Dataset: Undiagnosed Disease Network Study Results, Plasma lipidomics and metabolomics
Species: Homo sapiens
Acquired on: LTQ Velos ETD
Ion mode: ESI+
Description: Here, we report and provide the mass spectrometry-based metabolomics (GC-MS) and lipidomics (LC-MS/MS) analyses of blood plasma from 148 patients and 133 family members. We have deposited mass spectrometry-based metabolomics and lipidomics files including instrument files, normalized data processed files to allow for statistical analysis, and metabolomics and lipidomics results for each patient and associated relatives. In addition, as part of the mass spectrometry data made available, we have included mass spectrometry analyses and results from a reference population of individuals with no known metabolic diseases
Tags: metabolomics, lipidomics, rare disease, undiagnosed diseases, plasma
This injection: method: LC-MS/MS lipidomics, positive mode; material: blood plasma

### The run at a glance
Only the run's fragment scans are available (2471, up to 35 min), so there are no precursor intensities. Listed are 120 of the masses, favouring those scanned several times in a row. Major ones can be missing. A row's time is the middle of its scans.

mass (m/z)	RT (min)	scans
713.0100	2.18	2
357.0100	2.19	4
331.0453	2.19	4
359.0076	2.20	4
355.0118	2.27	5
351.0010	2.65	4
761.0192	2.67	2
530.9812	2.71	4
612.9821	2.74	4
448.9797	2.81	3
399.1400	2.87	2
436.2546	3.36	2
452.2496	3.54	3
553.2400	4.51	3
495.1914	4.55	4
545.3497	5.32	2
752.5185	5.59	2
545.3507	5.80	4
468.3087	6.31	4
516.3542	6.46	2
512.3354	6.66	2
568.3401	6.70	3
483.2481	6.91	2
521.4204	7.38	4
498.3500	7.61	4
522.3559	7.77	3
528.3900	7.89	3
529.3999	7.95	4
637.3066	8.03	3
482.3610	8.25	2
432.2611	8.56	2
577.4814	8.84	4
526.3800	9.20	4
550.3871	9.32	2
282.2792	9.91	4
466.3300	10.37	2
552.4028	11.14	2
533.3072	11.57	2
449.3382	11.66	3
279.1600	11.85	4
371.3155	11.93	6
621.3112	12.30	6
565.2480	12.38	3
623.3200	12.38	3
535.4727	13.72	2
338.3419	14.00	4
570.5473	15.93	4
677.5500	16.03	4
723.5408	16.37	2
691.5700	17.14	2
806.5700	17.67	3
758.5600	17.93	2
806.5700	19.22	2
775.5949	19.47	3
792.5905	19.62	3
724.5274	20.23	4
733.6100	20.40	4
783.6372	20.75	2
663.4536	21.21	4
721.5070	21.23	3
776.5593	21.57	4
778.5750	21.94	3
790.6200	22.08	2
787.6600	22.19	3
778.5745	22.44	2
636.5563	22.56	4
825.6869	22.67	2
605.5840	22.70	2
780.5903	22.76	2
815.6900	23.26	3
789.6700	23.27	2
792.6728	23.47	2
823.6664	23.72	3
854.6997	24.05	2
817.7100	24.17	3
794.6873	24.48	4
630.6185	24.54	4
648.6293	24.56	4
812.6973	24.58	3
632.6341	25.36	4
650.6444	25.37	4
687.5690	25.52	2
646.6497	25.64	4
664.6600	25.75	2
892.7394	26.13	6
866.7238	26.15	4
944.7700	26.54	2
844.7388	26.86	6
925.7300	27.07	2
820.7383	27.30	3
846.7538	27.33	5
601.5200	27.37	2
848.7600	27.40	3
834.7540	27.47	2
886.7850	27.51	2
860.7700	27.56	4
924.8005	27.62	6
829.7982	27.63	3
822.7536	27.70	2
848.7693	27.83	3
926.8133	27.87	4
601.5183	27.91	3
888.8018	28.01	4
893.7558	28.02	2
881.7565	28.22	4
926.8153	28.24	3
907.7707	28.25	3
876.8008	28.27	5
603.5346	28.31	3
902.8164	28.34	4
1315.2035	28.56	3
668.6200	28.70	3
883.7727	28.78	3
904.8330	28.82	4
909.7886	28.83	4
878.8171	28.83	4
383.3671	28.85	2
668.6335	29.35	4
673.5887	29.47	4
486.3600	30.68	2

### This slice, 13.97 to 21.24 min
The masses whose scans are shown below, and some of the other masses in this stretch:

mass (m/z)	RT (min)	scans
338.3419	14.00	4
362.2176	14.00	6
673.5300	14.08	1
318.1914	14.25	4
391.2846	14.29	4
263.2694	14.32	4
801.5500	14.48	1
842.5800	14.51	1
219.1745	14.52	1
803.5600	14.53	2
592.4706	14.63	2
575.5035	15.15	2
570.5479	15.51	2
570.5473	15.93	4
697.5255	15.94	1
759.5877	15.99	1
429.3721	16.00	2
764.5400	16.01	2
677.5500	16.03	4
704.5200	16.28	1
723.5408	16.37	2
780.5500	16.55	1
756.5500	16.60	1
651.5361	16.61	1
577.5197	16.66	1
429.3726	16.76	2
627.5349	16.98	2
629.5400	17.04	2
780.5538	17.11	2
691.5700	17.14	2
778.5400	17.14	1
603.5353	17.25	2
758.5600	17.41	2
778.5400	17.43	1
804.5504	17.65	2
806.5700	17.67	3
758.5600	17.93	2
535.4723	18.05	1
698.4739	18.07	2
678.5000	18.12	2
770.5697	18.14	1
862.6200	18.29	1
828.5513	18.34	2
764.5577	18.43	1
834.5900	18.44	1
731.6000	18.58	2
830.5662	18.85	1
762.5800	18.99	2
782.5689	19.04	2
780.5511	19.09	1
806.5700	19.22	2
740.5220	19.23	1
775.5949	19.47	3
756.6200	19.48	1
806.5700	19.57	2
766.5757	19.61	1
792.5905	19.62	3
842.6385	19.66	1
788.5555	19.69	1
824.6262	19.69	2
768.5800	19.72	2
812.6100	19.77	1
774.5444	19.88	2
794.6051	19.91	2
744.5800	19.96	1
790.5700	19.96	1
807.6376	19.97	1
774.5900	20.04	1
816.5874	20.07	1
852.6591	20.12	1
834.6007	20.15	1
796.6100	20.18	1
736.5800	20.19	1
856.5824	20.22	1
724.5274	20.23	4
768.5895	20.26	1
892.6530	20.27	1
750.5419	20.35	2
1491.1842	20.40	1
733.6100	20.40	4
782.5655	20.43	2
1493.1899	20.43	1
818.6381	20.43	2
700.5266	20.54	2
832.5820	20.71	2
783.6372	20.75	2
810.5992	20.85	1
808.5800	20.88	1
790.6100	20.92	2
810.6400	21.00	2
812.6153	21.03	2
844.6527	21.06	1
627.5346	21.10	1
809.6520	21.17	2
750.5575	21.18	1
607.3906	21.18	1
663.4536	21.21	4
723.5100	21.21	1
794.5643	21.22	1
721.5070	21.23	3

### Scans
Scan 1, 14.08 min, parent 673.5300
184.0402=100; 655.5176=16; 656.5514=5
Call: C37H74N2O6P+; most likely C37H73N2O6P as [M+H]+. No structure assigned. Class: Sphingolipids. A better scan would help confirm this.
Peak assignments: 184.0402 C11H6NO2+; 655.5176 C37H72N2O5P+ (H2O lost)

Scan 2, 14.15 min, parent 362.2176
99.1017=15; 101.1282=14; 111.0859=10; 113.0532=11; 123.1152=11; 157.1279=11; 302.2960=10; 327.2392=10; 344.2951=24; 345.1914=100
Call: The ion is C17H32NO7+. A better scan would help confirm this.

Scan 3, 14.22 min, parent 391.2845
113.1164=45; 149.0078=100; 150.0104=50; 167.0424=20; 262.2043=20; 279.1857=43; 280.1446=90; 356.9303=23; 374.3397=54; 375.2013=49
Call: The ion is C24H39O4+. A better scan would help confirm this. Some main peaks are unassigned, so the spectrum may be mixed.

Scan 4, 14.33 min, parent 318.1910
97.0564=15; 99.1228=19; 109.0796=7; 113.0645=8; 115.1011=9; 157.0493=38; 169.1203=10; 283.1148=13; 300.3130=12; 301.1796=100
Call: The ion is C15H28NO6+. A better scan would help confirm this. Some main peaks are unassigned, so the spectrum may be mixed.

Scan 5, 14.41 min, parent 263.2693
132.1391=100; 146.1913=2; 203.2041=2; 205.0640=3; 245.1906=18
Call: Ion formula probably C14H35N2O2+. A better scan would help confirm this.
Peak assignments: 132.1391 C7H18NO+ (C7H17NO lost)

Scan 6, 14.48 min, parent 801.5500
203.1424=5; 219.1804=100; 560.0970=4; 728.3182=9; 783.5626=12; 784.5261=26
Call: Ion formula probably C48H73N4O6+. A better scan would help confirm this.

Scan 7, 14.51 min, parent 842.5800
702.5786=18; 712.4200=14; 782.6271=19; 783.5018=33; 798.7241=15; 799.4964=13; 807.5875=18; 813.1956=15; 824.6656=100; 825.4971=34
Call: Ion formula probably C50H76N5O6+. This ion alone may not settle the call.

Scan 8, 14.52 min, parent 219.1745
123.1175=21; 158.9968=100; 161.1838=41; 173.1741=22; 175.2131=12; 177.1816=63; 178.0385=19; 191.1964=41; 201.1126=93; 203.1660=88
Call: Ion formula probably C15H23O+. A better scan would help confirm this.

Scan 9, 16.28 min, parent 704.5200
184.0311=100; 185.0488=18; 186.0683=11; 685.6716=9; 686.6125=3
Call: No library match. Tentative formulas, best first: C36H76NNaO8P+, score 0.31.

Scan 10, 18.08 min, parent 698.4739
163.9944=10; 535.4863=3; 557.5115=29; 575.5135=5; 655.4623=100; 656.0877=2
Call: The ion is C36H70NNaO8P+. A better scan would help confirm this.

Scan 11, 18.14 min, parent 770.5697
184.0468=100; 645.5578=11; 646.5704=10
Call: Ion formula probably C43H81NO8P+.

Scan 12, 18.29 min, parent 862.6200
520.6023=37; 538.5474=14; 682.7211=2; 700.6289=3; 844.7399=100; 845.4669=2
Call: Ion formula probably C46H88NO13+. A better scan would help confirm this. Some main peaks are unassigned, so the spectrum may be mixed.

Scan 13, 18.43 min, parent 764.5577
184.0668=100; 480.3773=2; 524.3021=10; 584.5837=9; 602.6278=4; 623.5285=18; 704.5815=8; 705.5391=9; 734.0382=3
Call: Ion formula probably C44H79NO7P+. A better scan would help confirm this. Some main peaks are unassigned, so the spectrum may be mixed.

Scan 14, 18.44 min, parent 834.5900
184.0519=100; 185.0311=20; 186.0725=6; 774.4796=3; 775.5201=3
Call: A weak lead: PC 40:7, C48H82NO8P, [M+H]+. What was isolated is the M+2 isotope of that ion.

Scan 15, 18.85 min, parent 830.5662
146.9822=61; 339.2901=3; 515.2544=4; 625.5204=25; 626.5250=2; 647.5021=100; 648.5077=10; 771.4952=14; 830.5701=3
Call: C46H82NNaO8P+; most likely C46H82NO8P as [M+Na]+. No structure assigned. Class: Glycerophospholipids.
Peak assignments: 146.9822 C2H5NaO4P+; 515.2544 C27H41NaO6P+; 771.4952 C43H73NaO8P+ (C3H9N lost); 830.5701 C46H82NNaO8P+ (precursor)

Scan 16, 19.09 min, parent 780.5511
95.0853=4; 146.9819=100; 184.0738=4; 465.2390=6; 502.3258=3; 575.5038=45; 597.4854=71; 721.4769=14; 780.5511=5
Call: C42H80NNaO8P+; most likely C42H80NO8P as [M+Na]+. No structure assigned. Class: Glycerophospholipids.
Peak assignments: 146.9819 C2H5NaO4P+; 465.2390 C23H39NaO6P+; 721.4769 C39H71NaO8P+ (C3H9N lost); 780.5511 C42H80NNaO8P+ (precursor)

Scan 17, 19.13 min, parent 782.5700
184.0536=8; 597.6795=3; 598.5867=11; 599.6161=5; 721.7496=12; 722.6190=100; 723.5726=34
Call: Ion formula probably C44H81NO8P+. Some main peaks are unassigned, so the spectrum may be mixed.

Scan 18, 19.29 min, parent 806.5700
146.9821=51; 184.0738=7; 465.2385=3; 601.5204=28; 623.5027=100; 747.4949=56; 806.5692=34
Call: Probably PC 36:3, C44H82NO8P, as [M+Na]+.
Peak assignments: 146.9821 C2H5NaO4P+; 601.5204 C39H69O4+; 747.4949 C41H73NaO8P+ (C3H9N lost); 806.5692 C44H82NNaO8P+ (precursor)

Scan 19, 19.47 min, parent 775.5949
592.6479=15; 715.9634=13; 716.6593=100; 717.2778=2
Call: Ion formula probably C42H84N2O8P+. A better scan would help confirm this. Some main peaks are unassigned, so the spectrum may be mixed.

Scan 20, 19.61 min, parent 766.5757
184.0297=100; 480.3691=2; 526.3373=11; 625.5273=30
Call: Ion formula probably C44H81NO7P+.

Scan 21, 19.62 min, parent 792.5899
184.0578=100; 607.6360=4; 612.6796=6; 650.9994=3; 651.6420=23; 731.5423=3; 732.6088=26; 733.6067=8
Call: Ion formula probably C46H83NO7P+. A better scan would help confirm this.

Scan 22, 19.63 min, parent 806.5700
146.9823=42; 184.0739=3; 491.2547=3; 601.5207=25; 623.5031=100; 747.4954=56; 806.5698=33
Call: Probably PC 36:3, C44H82NO8P, as [M+Na]+.
Peak assignments: 146.9823 C2H5NaO4P+; 601.5207 C39H69O4+; 747.4954 C41H73NaO8P+ (C3H9N lost); 806.5698 C44H82NNaO8P+ (precursor)

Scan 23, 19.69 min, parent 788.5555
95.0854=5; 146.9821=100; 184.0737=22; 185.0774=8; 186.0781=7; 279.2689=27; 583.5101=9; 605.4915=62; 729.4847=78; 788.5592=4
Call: [M+Na]+ of PC O-36:5, C44H80NO7P.
Peak assignments: 95.0854 C7H11+; 146.9821 C2H5NaO4P+; 279.2689 C19H35O+; 583.5101 C39H67O3+; 729.4847 C41H71NaO7P+ (C3H9N lost); 788.5592 C44H80NNaO7P+ (precursor)

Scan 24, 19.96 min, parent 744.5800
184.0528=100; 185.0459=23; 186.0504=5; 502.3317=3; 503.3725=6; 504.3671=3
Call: A weak lead: PC O-34:3, C42H80NO7P, [M+H]+. What was isolated is the M+2 isotope of that ion.

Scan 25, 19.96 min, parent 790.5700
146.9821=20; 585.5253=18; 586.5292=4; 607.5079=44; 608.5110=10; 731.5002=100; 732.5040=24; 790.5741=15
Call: C44H82NNaO7P+; most likely C44H82NO7P as [M+Na]+. No structure assigned. Class: Glycerophospholipids.
Peak assignments: 146.9821 C2H5NaO4P+; 585.5253 C39H69O3+; 731.5002 C41H73NaO7P+ (C3H9N lost); 790.5741 C44H82NNaO7P+ (precursor)

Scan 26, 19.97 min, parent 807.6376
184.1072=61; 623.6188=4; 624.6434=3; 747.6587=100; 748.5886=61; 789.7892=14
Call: Ion formula probably C47H88N2O6P+. A better scan would help confirm this.

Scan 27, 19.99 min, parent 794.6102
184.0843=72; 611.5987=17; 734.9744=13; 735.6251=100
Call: Ion formula probably C46H85NO7P+. A better scan would help confirm this. Some main peaks are unassigned, so the spectrum may be mixed.

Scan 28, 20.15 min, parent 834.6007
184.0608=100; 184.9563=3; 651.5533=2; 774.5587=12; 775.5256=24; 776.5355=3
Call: C48H85NO8P+; most likely C48H84NO8P as [M+H]+. No structure assigned. Class: Glycerophospholipids. A better scan would help confirm this.
Peak assignments: 184.0608 C8H10NO4+; 774.5587 C46H79O7P+•; 775.5256 C45H76O8P+ (C3H9N lost)

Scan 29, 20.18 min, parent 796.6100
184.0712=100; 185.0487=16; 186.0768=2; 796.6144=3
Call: Ion formula probably C46H85NO7P+. What was isolated is the M+2 isotope of that ion.

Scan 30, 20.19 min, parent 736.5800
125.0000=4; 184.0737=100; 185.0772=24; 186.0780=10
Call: A weak lead: PC O-32:0;O, C40H82NO8P, [M+H]+.
Peak assignments: 184.0737 C5H15NO4P+

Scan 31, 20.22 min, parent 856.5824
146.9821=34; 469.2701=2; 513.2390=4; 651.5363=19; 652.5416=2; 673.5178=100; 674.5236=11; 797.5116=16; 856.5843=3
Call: Comes out with scan 28, and together they fit one molecule, C48H84NO8P, as [M+H]+ there and [M+Na]+ here. A weak lead: PC 40:6, C48H84NO8P, [M+Na]+.
Peak assignments: 146.9821 C2H5NaO4P+; 797.5116 C45H75NaO8P+ (C3H9N lost); 856.5843 C48H84NNaO8P+ (precursor)

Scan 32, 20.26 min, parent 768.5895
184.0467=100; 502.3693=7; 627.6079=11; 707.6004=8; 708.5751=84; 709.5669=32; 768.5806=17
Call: Ion formula probably C44H83NO7P+. A better scan would help confirm this.

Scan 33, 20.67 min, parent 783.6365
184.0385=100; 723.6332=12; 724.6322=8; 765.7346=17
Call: Probably SM 40:3;O2, C45H87N2O6P, as [M+H]+. A better scan would help confirm this.
Peak assignments: 184.0385 C11H6NO2+

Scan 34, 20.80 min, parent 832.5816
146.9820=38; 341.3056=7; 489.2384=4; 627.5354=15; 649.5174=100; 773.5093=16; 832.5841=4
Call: A weak lead: PC 38:4, C46H84NO8P, [M+Na]+.
Peak assignments: 146.9820 C2H5NaO4P+; 341.3056 C21H41O3+; 489.2384 C25H39NaO6P+; 773.5093 C43H75NaO8P+ (C3H9N lost); 832.5841 C46H84NNaO8P+ (precursor)

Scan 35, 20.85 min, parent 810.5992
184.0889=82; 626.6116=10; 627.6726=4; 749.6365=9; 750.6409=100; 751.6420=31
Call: Ion formula probably C46H85NO8P+. Some main peaks are unassigned, so the spectrum may be mixed.

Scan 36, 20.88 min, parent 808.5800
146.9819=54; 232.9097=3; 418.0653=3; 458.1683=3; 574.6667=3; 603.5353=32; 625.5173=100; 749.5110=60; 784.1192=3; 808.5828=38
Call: Ion formula probably C44H84NNaO8P+. Class: Glycerophospholipids.
Peak assignments: 146.9819 C2H5NaO4P+; 749.5110 C41H75NaO8P+ (C3H9N lost); 808.5828 C44H84NNaO8P+ (precursor)

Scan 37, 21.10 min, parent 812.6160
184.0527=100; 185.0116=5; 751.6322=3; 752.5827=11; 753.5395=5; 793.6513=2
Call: Ion formula probably C46H87NO8P+. This ion alone may not settle the call.
Peak assignments: 753.5395 C43H78O8P+ (C3H9N lost)

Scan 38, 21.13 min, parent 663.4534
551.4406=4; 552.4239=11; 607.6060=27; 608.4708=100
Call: The ion is C42H64O4P+. A better scan would help confirm this. Some main peaks are unassigned, so the spectrum may be mixed.

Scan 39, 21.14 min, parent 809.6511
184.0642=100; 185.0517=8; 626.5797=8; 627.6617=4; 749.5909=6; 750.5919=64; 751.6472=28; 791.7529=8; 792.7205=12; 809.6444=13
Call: A weak lead: SM 42:4;O2, C47H89N2O6P, [M+H]+. A better scan would help confirm this.
Peak assignments: 750.5919 C45H83O6P+•; 751.6472 C45H88N2O4P+ (C2H2O2 lost); 809.6444 C47H90N2O6P+ (precursor)

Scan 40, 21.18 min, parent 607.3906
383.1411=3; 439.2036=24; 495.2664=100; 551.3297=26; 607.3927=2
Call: C38H56O4P+; most likely C38H55O4P as [M+H]+. No structure assigned. Class: Organic phosphoric acids and derivatives.
Chance of each structure for C38H55O4P [M+H]+: CC(C)(C)c1ccc(OP(=O)(Oc2ccc(C(C)(C)C)cc2C(C)(C)C)Oc2ccc(C(C)(C)C)cc2C(C)(C)C)cc1 (in silico) (0.16); (2-tert-butylphenyl) bis(2,4-ditert-butylphenyl) phosphate, CC(C)(C)c1ccc(OP(=O)(Oc2ccccc2C(C)(C)C)Oc2ccc(C(C)(C)C)cc2C(C)(C)C)c(C(C)(C)C)c1 (0.04); other (0.80)
Peak assignments: 439.2036 C26H32O4P+ (C12H24 lost); 495.2664 C30H40O4P+ (C8H16 lost); 551.3297 C34H48O4P+ (C4H8 lost); 607.3927 C38H56O4P+ (precursor)

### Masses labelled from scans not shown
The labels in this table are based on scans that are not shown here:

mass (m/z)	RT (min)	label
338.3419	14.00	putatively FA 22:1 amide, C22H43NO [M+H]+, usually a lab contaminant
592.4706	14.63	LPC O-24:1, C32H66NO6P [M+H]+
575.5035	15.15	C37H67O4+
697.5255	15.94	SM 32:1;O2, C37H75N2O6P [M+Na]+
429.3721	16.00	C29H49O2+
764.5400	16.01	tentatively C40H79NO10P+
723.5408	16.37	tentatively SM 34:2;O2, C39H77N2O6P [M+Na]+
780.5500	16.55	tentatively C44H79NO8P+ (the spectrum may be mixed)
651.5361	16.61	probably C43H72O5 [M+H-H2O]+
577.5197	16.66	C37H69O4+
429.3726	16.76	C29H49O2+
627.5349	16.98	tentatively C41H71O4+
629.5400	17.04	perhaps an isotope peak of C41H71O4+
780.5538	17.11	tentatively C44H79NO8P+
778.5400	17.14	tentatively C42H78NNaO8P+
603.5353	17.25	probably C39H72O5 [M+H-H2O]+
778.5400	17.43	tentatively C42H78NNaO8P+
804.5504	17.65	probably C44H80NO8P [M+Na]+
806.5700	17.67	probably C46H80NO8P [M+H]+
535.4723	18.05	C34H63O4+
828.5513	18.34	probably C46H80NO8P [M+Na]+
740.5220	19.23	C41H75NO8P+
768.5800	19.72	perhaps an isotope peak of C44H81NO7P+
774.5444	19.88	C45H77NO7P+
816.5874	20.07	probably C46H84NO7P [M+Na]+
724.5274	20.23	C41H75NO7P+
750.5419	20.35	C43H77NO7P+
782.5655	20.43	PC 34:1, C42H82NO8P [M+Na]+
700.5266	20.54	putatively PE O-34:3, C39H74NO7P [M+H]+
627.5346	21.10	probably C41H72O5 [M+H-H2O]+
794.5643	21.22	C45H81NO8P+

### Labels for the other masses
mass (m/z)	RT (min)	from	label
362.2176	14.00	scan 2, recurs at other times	probably C17H32NO7+ (perhaps background, or a peak's tail)
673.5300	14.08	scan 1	probably C37H73N2O6P [M+H]+
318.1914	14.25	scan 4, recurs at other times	probably C15H28NO6+ (the spectrum may be mixed) (perhaps background, or a peak's tail)
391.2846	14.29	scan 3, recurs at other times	probably C24H39O4+ (the spectrum may be mixed) (perhaps background, or a peak's tail)
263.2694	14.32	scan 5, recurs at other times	tentatively C14H35N2O2+ (perhaps background, or a peak's tail)
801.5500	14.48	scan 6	tentatively C48H73N4O6+
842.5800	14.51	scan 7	tentatively C50H76N5O6+
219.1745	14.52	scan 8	tentatively C15H23O+
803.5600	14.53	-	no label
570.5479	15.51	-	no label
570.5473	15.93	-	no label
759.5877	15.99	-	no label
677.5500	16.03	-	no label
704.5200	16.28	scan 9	no label
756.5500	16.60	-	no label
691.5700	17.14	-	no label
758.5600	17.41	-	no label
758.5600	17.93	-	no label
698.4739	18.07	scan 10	probably C36H70NNaO8P+
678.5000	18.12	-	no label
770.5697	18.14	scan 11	tentatively C43H81NO8P+
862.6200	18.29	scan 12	tentatively C46H88NO13+ (the spectrum may be mixed)
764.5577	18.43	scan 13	tentatively C44H79NO7P+ (the spectrum may be mixed)
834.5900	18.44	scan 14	perhaps an isotope peak of C48H83NO8P+
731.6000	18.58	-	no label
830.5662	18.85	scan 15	probably C46H82NO8P [M+Na]+
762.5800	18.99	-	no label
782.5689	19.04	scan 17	tentatively C44H81NO8P+ (the spectrum may be mixed)
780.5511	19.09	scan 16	probably C42H80NO8P [M+Na]+
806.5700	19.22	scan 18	likely PC 36:3, C44H82NO8P [M+Na]+
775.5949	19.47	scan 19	tentatively C42H84N2O8P+ (the spectrum may be mixed)
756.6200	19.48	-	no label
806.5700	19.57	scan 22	likely PC 36:3, C44H82NO8P [M+Na]+
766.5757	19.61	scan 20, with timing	probably [M+H]+ of the molecule that gives 788.5555 (PC O-36:5)
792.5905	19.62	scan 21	tentatively C46H83NO7P+
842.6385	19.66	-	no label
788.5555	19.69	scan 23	PC O-36:5, C44H80NO7P [M+Na]+
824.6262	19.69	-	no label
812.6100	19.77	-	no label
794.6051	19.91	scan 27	tentatively C46H85NO7P+ (the spectrum may be mixed)
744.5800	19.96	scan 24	perhaps an isotope peak of C42H81NO7P+
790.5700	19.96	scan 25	probably C44H82NO7P [M+Na]+
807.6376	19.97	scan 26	tentatively C47H88N2O6P+
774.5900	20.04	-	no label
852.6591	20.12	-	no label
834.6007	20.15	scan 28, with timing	probably [M+H]+ of the molecule that gives 856.5824 (tentatively PC 40:6)
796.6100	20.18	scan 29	perhaps an isotope peak of C46H85NO7P+
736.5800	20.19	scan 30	tentatively PC O-32:0;O, C40H82NO8P [M+H]+
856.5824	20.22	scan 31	tentatively PC 40:6, C48H84NO8P [M+Na]+
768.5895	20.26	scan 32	tentatively C44H83NO7P+
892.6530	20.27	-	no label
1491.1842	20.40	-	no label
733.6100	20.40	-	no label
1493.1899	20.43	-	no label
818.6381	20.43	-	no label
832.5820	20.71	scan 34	tentatively PC 38:4, C46H84NO8P [M+Na]+
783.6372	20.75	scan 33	likely SM 40:3;O2, C45H87N2O6P [M+H]+
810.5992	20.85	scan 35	tentatively C46H85NO8P+ (the spectrum may be mixed)
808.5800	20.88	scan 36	tentatively C44H84NNaO8P+
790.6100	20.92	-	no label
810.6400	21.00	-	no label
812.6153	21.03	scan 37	tentatively C46H87NO8P+
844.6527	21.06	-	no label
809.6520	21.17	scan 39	tentatively SM 42:4;O2, C47H89N2O6P [M+H]+
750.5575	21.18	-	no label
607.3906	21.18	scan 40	probably C38H55O4P [M+H]+
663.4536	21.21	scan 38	probably C42H64O4P+ (the spectrum may be mixed)
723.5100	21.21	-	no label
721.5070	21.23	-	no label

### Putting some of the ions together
- At 19.69 min, 2 masses probably come from one molecule, PC O-36:5 (C44H80NO7P): 788.5555 [M+Na]+ and 766.5757 [M+H]+.
- At 20.22 min, 2 masses probably come from one molecule, tentatively PC 40:6 (C48H84NO8P): 856.5824 [M+Na]+ and 834.6007 [M+H]+.